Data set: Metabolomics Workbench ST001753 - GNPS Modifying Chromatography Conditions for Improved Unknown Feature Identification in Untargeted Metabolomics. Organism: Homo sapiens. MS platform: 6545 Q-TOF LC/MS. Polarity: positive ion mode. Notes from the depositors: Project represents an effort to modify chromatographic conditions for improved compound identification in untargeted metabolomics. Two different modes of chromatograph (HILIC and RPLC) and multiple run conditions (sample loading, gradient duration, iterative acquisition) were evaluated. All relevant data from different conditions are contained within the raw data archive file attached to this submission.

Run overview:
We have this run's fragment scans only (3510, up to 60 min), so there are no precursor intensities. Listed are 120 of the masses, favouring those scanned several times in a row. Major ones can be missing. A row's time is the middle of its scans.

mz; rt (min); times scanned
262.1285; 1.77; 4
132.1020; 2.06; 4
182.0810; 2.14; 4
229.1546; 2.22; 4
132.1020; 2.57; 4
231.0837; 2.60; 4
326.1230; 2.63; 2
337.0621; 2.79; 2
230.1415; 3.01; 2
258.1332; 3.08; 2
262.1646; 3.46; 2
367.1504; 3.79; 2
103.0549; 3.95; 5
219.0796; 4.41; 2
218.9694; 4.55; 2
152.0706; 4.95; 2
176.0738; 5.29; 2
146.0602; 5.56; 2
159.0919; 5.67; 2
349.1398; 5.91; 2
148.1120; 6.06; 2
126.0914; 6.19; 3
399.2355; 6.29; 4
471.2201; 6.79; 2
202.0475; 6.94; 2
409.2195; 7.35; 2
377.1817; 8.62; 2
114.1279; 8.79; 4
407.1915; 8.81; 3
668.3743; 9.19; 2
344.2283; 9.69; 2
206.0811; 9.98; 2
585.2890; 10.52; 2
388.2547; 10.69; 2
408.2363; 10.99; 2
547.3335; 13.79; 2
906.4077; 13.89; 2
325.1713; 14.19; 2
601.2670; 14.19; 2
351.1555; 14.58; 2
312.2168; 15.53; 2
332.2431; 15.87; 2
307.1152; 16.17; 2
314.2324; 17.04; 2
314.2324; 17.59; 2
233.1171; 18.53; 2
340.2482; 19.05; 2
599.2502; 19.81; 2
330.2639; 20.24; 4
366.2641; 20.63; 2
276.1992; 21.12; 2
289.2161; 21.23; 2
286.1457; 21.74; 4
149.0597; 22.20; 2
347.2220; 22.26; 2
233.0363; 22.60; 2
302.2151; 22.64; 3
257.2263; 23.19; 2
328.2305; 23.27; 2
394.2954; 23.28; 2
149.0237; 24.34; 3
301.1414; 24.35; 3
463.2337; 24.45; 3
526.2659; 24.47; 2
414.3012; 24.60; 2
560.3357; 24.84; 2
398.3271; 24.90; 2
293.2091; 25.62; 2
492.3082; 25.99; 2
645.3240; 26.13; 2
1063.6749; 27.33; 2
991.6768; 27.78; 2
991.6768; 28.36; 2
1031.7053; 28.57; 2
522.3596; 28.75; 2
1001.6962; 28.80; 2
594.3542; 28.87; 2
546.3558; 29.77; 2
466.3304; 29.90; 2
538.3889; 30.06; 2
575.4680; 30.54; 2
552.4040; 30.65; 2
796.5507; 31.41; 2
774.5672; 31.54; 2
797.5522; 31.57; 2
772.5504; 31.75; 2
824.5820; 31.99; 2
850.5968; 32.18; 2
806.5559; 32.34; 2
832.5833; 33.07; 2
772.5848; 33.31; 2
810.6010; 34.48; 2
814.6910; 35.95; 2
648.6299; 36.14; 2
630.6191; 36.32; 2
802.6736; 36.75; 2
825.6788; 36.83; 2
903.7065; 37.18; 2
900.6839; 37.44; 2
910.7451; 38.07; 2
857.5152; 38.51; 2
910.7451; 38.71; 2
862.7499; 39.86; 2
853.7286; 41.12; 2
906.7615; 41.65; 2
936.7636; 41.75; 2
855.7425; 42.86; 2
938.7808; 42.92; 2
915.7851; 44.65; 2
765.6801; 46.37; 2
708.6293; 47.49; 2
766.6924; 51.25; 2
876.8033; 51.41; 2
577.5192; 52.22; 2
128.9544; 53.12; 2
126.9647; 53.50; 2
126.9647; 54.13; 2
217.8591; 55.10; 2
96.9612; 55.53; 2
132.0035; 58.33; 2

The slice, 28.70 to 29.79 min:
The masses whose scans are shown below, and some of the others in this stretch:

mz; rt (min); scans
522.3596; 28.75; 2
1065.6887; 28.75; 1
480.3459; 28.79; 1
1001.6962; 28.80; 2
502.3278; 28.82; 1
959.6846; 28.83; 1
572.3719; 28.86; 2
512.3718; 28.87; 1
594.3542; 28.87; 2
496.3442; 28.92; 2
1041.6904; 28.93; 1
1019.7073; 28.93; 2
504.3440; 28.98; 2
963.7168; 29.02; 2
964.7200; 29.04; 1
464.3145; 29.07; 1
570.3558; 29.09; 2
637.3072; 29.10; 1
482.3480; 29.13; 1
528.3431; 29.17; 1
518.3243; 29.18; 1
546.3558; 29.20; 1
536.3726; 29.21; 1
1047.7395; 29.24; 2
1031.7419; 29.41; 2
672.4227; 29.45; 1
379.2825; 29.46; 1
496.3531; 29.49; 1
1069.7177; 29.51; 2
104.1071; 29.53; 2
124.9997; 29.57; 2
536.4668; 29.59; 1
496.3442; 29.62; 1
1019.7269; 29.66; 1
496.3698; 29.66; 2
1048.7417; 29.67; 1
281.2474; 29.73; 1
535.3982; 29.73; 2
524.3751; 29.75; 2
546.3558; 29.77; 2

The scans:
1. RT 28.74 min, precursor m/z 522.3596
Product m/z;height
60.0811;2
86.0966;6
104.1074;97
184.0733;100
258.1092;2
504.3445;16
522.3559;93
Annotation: Small ions: 104.1074 C5H14NO+, 86.0966 C5H12N+. Commonly read as 104.1074 (choline), though other structures fit.

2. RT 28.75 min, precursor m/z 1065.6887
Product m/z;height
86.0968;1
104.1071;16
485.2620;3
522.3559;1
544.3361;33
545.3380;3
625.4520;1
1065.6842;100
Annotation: Composition C52H104N2NaO14P2+; not identified further.

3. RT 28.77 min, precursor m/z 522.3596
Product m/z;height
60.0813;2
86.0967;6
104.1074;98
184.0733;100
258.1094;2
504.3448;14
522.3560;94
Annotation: Small ions: 104.1074 C5H14NO+, 86.0967 C5H12N+. Commonly read as 104.1074 (choline), though other structures fit.

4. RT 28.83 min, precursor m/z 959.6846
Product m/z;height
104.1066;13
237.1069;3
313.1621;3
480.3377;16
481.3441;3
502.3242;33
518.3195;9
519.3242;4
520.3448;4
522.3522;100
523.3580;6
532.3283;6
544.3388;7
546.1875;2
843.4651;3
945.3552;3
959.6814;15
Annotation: Composition C48H101N2O12P2+; not identified further. This ion alone may not settle the call. Much of the strong signal is not assigned to this ion.

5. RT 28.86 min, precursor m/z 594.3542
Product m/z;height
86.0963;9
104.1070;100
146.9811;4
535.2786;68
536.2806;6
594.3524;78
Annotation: A weak lead: LPC 22:4, C30H54NO7P, [M+Na]+. (p = 0.62).
Peak formulas, by exact mass: m/z 86.0963 C5H12N+; m/z 104.1070 C5H14NO+; m/z 146.9811 C2H5NaO4P+; m/z 535.2786 C27H45NaO7P+ (loss of C3H9N); m/z 594.3524 precursor

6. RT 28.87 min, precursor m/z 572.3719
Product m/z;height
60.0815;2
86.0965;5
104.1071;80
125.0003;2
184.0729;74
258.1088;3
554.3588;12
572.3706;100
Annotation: Appears at about the same time as scan 5, and the two masses fit one molecule, C30H54NO7P, as [M+Na]+ there and [M+H]+ here. Lipid: LPC 22:4 (C30H54NO7P, [M+H]+).
Peak formulas, by exact mass: m/z 86.0965 C5H12N+; m/z 104.1071 C5H14NO+; m/z 184.0729 C5H15NO4P+; m/z 554.3588 C30H53NO6P+ (loss of H2O); m/z 572.3706 precursor

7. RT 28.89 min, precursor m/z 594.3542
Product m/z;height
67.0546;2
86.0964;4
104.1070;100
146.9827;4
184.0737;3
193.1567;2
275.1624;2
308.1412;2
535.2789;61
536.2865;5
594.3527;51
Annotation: Elutes with scan 6, and the two masses fit one molecule, C30H54NO7P, as [M+H]+ there and [M+Na]+ here. A weak lead: LPC 22:4, C30H54NO7P, [M+Na]+. (p = 0.61).
Peak formulas, by exact mass: m/z 86.0964 C5H12N+; m/z 104.1070 C5H14NO+; m/z 535.2789 C27H45NaO7P+ (loss of C3H9N); m/z 594.3527 precursor

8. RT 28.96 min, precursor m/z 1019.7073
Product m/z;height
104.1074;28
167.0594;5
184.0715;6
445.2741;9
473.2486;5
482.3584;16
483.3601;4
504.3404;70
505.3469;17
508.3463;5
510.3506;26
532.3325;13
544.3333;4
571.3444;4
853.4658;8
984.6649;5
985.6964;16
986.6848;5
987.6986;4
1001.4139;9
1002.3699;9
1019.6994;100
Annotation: Small ions: 104.1074 C5H14NO+. Commonly read as 104.1074 (choline), though other structures fit.

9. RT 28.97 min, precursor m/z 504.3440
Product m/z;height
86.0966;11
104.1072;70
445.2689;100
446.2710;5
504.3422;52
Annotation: A weak lead: LPC O-16:0, C24H52NO6P, [M+Na]+. (p = 0.64).
Peak formulas, by exact mass: m/z 86.0966 C5H12N+; m/z 104.1072 C5H14NO+; m/z 445.2689 C21H43NaO6P+ (loss of C3H9N); m/z 504.3422 precursor

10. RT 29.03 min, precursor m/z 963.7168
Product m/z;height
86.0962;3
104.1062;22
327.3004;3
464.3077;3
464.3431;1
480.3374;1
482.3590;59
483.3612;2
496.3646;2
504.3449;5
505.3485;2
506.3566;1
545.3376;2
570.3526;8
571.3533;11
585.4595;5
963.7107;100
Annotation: Comes out with scan 9, and together they fit one molecule, C24H52NO6P, as [M+Na]+ there and [2M+H]+ here. That would make the ion C48H105N2O12P2+.
Peak formulas, by exact mass: m/z 86.0962 C5H12N+; m/z 104.1062 C5H14NO+; m/z 327.3004 C19H39N2O2+; m/z 585.4595 C29H66N2O7P+; m/z 963.7107 precursor

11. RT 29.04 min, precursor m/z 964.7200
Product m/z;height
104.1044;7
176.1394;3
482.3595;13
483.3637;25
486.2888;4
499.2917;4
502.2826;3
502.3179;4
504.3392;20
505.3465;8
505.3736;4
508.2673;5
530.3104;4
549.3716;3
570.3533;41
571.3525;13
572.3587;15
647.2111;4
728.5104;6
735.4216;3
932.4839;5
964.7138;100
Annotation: Tentative composition C48H105N2O12P2+. What was isolated is the M+1 isotope of that ion. (p = 0.83)

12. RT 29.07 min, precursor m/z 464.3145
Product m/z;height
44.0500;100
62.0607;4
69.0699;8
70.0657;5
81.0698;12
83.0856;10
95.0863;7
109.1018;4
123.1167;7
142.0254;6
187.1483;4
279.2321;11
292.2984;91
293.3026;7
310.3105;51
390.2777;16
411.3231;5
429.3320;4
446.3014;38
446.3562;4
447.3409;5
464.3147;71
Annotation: Likely the lipid LPE O-18:2 (C23H46NO6P, [M+H]+). (p = 0.78).
Peak formulas, by exact mass: m/z 44.0500 C2H6N+; m/z 62.0607 C2H8NO+; m/z 69.0699 C5H9+; m/z 70.0657 C4H8N+; m/z 81.0698 C6H9+; m/z 83.0856 C6H11+; m/z 95.0863 C7H11+; m/z 109.1018 C8H13+; m/z 123.1167 C9H15+; m/z 142.0254 C2H9NO4P+; m/z 187.1483 C14H19+; m/z 279.2321 C18H31O2+; m/z 292.2984 C20H38N+; m/z 310.3105 C20H40NO+; m/z 390.2777 C20H41NO4P+ (loss of C3H6O2); m/z 446.3014 C23H45NO5P+ (loss of H2O); m/z 464.3147 precursor

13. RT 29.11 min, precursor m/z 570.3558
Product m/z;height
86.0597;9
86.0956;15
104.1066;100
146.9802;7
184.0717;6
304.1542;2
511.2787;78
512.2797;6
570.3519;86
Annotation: A weak lead: LPC 20:2, C28H54NO7P, [M+Na]+. (p = 0.54).
Peak formulas, by exact mass: m/z 86.0597 C4H8NO+; m/z 86.0956 C5H12N+; m/z 104.1066 C5H14NO+; m/z 511.2787 C25H45NaO7P+ (loss of C3H9N); m/z 570.3519 precursor

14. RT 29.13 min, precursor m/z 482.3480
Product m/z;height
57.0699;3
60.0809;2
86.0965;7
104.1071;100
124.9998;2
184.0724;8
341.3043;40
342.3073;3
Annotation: Tentative composition C27H48NO6+. This spectrum alone may not be enough to confirm it. (p = 0.69).
Peak formulas, by exact mass: m/z 341.3043 C21H41O3+

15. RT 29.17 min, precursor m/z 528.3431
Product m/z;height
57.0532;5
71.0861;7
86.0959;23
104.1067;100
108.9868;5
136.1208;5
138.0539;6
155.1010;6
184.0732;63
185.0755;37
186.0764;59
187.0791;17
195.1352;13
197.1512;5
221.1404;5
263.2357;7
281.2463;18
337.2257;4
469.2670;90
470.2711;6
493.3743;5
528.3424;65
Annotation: A weak lead: LPC O-18:2, C26H52NO6P, [M+Na]+. (p = 0.64).
Peak formulas, by exact mass: m/z 71.0861 C5H11+; m/z 86.0959 C5H12N+; m/z 104.1067 C5H14NO+; m/z 138.0539 C7H8NO2+; m/z 195.1352 C10H20NaO2+; m/z 197.1512 C10H22NaO2+; m/z 469.2670 C23H43NaO6P+ (loss of C3H9N); m/z 528.3424 precursor

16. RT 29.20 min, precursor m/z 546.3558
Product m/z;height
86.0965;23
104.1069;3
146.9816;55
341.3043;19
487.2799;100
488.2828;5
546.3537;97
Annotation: [M+Na]+ of C26H54NO7P. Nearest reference: LPC 18:0; the fit is partial. The spectrum gives chain length, not branching or attachment site.
Peak formulas, by exact mass: m/z 86.0965 C5H12N+; m/z 104.1069 C5H14NO+; m/z 146.9816 C2H5NaO4P+; m/z 341.3043 C21H41O3+; m/z 487.2799 C23H45NaO7P+ (loss of C3H9N); m/z 546.3537 precursor

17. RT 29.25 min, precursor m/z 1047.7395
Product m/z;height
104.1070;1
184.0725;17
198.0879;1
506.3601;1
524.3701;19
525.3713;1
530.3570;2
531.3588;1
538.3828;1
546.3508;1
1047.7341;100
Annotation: Elutes with scan 16, and the two masses fit one molecule, C26H54NO7P, as [M+Na]+ there and [2M+H]+ here. So this ion is probably C52H109N2O14P2+.

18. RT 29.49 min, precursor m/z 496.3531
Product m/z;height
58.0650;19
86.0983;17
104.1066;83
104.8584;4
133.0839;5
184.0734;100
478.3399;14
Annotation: Mass differences fit H2O to 478.3399. Small ions: 104.1066 C5H14NO+, 58.0650 C3H8N+. Commonly read as 104.1066 (choline), though other structures fit.

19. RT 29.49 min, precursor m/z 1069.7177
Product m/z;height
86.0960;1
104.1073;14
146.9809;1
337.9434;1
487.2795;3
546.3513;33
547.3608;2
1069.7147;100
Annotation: Composition C52H108N2NaO14P2+; not identified further.

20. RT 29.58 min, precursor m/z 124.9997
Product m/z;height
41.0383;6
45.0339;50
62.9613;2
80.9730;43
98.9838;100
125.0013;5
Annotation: C2H6O4P+; most likely C2H5O4P as [M+H]+. No structure assigned. (p = 0.74).
Ranked candidates: O=P1(O)OCCO1 as [M+H]+: 22%; 2-Hydroxyethyl phosphate, O=P(O)(O)OCCO as [M+H-H2O]+: 8%; none of these: 70%
Peak formulas, by exact mass: m/z 45.0339 C2H5O+ (loss of HPO3); m/z 80.9730 H2O3P+ (loss of C2H4O); m/z 98.9838 H4O4P+ (loss of C2H2)

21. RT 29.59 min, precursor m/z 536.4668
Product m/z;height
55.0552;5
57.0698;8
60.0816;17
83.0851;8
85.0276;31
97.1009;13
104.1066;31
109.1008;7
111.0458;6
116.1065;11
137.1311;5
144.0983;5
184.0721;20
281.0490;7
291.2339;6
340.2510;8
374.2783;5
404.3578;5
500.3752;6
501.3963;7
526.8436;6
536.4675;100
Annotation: Small ions: 109.1008 C8H13+, 104.1066 C5H14NO+, 97.1009 C7H13+, 85.0276 C4H5O2+, 83.0851 C6H11+, 60.0816 C3H10N+, 57.0698 C4H9+. Commonly read as 104.1066 (choline), 85.0276 (the acylcarnitine marker), though other structures fit.

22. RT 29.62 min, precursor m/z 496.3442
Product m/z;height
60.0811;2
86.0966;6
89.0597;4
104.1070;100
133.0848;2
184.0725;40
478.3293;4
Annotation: Ranked ion formulas (unconfirmed): C31H46NO4+ 0.30. Small ions: 104.1070 C5H14NO+, 86.0966 C5H12N+. Commonly read as 104.1070 (choline), though other structures fit.

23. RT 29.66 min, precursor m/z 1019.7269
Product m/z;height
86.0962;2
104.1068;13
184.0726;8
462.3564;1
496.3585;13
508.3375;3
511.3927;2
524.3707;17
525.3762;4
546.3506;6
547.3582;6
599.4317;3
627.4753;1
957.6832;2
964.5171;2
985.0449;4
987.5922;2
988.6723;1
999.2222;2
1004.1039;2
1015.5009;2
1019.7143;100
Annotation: Small ions: 104.1068 C5H14NO+, 86.0962 C5H12N+. Commonly read as 104.1068 (choline), though other structures fit.

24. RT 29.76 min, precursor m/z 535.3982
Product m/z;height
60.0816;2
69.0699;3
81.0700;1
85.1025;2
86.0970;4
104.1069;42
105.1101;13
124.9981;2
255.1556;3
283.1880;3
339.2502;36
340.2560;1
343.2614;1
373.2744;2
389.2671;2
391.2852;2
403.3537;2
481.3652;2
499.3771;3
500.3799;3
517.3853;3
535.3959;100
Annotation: Small ions: 104.1069 C5H14NO+, 86.0970 C5H12N+, 69.0699 C5H9+. Commonly read as 104.1069 (choline), though other structures fit.

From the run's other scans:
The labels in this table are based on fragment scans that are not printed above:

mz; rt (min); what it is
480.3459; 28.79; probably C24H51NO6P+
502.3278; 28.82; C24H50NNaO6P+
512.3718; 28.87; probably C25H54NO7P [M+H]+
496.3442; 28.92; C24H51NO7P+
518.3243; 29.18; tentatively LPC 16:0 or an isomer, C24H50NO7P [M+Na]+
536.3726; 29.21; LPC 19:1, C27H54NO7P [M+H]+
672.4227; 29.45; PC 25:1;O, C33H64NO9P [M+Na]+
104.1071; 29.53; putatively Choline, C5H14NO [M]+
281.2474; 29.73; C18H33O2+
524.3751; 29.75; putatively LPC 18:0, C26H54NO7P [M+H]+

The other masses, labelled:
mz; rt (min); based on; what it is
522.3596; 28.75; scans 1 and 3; not assigned
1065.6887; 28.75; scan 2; probably C52H104N2NaO14P2+
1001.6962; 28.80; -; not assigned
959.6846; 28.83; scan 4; probably C48H101N2O12P2+ (the spectrum may be mixed)
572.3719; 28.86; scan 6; LPC 22:4, C30H54NO7P [M+H]+
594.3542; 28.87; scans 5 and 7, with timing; probably [M+Na]+ of the molecule that gives 572.3719 (LPC 22:4)
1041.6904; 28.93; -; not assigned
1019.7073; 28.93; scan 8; not assigned
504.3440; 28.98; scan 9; tentatively LPC O-16:0, C24H52NO6P [M+Na]+
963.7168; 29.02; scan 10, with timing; probably [2M+H]+ of the molecule that gives 504.3440 (tentatively LPC O-16:0)
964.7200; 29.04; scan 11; perhaps an isotope peak of C48H105N2O12P2+
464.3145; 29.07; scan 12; likely LPE O-18:2, C23H46NO6P [M+H]+
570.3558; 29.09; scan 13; tentatively LPC 20:2, C28H54NO7P [M+Na]+
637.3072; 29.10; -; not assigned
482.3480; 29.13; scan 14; tentatively C27H48NO6+
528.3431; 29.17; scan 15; tentatively LPC O-18:2, C26H52NO6P [M+Na]+
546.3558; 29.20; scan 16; tentatively LPC 18:0 or an isomer, C26H54NO7P [M+Na]+
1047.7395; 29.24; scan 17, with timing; probably [2M+H]+ of the molecule that gives 546.3558 (tentatively LPC 18:0 or an isomer)
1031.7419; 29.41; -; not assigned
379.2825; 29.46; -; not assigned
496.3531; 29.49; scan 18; not assigned
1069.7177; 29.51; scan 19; probably C52H108N2NaO14P2+
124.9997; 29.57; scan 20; probably C2H5O4P [M+H]+
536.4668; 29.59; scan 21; not assigned
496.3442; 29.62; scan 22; not assigned
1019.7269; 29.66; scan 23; not assigned
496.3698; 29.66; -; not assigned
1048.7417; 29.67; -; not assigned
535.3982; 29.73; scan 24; not assigned
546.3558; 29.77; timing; probably [M+Na]+ of the molecule that gives 524.3751 (putatively LPC 18:0)

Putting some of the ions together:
- At 28.86 min, 2 masses probably come from one molecule, LPC 22:4 (C30H54NO7P): 572.3719 [M+H]+ and 594.3542 [M+Na]+.
- At 28.98 min, 2 masses probably come from one molecule, tentatively LPC O-16:0 (C24H52NO6P): 504.3440 [M+Na]+ and 963.7168 [2M+H]+.
- At 29.20 min, 2 masses probably come from one molecule, tentatively LPC 18:0 or an isomer (C26H54NO7P): 546.3558 [M+Na]+ and 1047.7395 [2M+H]+.
- At 29.75 min, 2 masses probably come from one molecule, putatively LPC 18:0 (C26H54NO7P): 524.3751 [M+H]+ and 546.3558 [M+Na]+.